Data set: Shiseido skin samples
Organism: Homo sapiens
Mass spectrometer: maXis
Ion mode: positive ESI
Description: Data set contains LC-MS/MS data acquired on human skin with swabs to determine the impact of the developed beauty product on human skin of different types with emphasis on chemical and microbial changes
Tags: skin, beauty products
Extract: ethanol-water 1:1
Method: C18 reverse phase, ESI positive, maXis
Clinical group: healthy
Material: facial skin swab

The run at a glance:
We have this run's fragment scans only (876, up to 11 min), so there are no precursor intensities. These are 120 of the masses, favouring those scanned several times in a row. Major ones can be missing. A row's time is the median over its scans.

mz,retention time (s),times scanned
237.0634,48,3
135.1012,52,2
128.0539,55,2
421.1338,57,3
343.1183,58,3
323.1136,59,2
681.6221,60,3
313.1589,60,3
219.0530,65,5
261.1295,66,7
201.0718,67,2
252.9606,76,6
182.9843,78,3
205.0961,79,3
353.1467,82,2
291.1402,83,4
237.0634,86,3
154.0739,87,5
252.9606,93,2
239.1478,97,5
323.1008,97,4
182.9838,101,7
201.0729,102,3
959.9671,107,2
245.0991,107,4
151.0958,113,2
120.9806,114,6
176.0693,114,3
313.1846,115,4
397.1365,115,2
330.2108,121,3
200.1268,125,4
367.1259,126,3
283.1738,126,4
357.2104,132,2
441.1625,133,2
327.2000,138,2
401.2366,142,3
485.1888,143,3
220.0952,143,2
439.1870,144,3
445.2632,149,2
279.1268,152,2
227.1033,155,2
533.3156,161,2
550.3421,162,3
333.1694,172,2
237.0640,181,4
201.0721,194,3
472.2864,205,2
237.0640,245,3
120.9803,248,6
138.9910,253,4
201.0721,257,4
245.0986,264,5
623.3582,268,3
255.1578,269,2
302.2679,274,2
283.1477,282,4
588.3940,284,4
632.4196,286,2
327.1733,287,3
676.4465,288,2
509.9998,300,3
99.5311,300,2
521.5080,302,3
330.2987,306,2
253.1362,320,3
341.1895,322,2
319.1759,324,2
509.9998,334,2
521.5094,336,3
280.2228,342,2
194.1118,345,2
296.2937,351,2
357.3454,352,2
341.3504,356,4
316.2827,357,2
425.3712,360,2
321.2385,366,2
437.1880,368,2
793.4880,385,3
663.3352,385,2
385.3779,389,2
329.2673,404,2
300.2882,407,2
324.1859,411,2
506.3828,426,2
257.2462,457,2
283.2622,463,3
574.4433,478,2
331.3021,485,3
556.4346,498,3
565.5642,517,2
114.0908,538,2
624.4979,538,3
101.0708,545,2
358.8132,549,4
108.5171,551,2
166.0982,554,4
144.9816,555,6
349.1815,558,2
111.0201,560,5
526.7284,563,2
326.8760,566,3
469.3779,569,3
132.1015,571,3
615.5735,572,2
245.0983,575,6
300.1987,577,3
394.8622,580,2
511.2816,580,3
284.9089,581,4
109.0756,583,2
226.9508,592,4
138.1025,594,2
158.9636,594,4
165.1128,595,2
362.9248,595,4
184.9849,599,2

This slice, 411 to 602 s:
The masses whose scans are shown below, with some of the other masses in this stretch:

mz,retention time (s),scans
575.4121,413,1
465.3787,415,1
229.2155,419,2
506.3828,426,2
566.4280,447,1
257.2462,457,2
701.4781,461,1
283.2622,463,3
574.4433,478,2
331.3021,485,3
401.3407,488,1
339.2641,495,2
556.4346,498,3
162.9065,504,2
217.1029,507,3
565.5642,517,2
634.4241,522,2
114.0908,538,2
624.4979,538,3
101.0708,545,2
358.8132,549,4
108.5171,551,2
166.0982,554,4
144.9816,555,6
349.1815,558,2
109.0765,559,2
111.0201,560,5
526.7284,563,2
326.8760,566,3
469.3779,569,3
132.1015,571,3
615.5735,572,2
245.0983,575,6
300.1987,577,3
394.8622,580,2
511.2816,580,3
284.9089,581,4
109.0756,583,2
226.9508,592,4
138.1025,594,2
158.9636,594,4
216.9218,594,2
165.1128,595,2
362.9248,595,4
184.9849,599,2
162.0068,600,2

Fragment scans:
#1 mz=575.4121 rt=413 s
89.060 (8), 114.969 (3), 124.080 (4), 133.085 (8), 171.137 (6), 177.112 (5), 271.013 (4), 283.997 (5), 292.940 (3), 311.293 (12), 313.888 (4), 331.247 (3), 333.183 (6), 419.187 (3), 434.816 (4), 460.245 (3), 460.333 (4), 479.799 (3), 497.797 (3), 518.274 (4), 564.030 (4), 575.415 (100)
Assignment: Ion formula C29H60NaO9+; adduct and structure open. Another ion of the same compound would help confirm this.

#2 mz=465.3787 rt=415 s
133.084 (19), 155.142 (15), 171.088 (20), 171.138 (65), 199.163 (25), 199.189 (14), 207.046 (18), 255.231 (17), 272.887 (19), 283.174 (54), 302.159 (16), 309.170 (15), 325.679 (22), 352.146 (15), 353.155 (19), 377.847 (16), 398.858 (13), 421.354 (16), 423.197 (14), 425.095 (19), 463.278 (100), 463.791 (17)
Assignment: Ion formula C25H53O7+; adduct and structure open. This scan alone may not settle the call. Much of the strong signal is not assigned to this ion.

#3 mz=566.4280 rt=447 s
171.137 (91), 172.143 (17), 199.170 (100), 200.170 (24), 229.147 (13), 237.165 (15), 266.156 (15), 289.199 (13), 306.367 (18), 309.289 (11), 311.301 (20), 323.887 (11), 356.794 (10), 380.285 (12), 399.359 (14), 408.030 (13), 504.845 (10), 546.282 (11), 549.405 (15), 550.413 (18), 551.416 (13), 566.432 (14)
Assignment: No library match. No formula scored well. Precursor loses NH3 to 549.405.

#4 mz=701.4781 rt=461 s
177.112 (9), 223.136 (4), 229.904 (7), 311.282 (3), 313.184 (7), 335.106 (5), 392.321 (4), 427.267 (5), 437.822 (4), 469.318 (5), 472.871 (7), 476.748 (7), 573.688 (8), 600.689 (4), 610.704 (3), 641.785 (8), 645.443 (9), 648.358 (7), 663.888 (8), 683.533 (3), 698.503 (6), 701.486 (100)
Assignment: Ion formula probably C36H70NaO11+. Another ion of the same compound would help confirm this.

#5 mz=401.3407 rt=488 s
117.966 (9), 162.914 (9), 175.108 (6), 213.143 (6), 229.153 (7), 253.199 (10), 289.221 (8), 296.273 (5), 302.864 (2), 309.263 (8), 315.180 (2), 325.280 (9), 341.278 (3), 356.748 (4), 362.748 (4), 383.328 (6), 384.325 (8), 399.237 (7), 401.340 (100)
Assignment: Ion formula probably C27H45O2+. This scan alone may not settle the call.

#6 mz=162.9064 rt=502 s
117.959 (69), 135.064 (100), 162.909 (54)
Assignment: Reads as inorganic or metal-containing ion. This scan alone may not settle the call. (p = 0.73)

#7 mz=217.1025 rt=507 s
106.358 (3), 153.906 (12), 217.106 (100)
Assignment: Reads as inorganic or metal-containing ion. This scan alone may not settle the call. (p = 0.66)

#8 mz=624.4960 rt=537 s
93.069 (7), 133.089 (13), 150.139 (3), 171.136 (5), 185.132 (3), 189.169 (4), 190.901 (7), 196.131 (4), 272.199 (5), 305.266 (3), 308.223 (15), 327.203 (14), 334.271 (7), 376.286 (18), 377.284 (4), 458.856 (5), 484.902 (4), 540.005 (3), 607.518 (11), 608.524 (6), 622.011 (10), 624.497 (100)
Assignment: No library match. No formula scored well.

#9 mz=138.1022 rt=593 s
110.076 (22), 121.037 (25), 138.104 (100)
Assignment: Ion formula C7H12N3+; adduct and structure open. This scan alone may not settle the call.

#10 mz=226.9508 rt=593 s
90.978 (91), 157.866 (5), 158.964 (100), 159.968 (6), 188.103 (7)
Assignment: Reads as salt cluster ion. (p = 0.80)

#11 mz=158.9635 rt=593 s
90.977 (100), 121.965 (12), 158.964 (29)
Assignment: Reads as salt cluster ion. This scan alone may not settle the call. (p = 0.95)

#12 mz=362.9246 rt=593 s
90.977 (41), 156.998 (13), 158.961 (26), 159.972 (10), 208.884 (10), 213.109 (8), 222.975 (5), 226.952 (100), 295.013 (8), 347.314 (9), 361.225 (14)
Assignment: Reads as salt cluster ion. (p = 0.80)

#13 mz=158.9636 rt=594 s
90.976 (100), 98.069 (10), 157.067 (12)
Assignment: Reads as salt cluster ion. This scan alone may not settle the call. (p = 0.94)

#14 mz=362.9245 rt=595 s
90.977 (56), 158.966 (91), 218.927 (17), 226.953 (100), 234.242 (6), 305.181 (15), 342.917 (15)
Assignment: Reads as salt cluster ion. (p = 0.80)

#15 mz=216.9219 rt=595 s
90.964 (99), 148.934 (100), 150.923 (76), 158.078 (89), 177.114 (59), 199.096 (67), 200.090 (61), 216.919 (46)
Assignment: Reads as salt cluster ion (C2H2O4ClNa4+). This scan alone may not settle the call. (p = 0.95)

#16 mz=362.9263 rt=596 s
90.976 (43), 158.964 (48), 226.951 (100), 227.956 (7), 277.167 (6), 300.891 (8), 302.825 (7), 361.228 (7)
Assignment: Reads as salt cluster ion. (p = 0.80)

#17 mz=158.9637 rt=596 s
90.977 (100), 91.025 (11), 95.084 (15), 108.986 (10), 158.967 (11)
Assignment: Reads as salt cluster ion. (p = 0.96)

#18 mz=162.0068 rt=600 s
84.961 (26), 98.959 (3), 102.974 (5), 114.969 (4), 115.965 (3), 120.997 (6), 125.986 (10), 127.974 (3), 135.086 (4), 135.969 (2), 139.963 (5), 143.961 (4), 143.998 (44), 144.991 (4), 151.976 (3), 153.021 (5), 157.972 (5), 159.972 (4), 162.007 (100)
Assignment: Reads as inorganic or metal-containing ion. (p = 0.80)

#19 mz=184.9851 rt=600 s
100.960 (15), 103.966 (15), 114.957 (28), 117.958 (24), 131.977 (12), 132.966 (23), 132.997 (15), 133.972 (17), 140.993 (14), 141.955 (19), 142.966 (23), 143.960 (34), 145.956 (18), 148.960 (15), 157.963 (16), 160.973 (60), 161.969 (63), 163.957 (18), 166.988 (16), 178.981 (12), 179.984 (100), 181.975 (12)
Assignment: Reads as inorganic or metal-containing ion. This scan alone may not settle the call. (p = 0.78)

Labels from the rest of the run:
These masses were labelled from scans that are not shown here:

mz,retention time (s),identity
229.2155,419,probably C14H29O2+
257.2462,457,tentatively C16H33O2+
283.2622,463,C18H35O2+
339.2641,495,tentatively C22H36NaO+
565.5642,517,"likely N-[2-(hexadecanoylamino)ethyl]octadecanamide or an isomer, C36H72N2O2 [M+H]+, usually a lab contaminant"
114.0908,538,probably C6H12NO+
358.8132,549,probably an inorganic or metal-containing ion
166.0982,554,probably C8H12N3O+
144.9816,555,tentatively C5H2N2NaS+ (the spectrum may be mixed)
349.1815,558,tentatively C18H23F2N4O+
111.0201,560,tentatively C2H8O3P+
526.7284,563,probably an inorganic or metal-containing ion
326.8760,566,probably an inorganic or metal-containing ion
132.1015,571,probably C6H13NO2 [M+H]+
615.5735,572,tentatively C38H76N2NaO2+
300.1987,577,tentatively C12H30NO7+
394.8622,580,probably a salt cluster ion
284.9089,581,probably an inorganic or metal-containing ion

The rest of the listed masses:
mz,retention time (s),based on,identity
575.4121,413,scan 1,probably C29H60NaO9+
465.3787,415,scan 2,probably C25H53O7+ (the spectrum may be mixed)
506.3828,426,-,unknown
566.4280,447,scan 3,unknown
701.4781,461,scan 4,tentatively C36H70NaO11+
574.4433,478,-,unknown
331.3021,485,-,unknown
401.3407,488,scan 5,tentatively C27H45O2+
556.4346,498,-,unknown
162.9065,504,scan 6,probably an inorganic or metal-containing ion
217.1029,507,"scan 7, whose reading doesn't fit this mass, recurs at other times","unknown (perhaps background, or a peak's tail)"
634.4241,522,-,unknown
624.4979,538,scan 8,unknown
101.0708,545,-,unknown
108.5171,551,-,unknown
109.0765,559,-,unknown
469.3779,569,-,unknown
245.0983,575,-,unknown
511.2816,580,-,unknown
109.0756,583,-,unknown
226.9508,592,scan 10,probably a salt cluster ion
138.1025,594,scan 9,probably C7H12N3+
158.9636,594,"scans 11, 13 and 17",probably a salt cluster ion
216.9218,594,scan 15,probably a salt cluster ion
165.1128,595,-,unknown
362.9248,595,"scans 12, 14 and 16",probably a salt cluster ion
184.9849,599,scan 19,probably an inorganic or metal-containing ion
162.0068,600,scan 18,probably an inorganic or metal-containing ion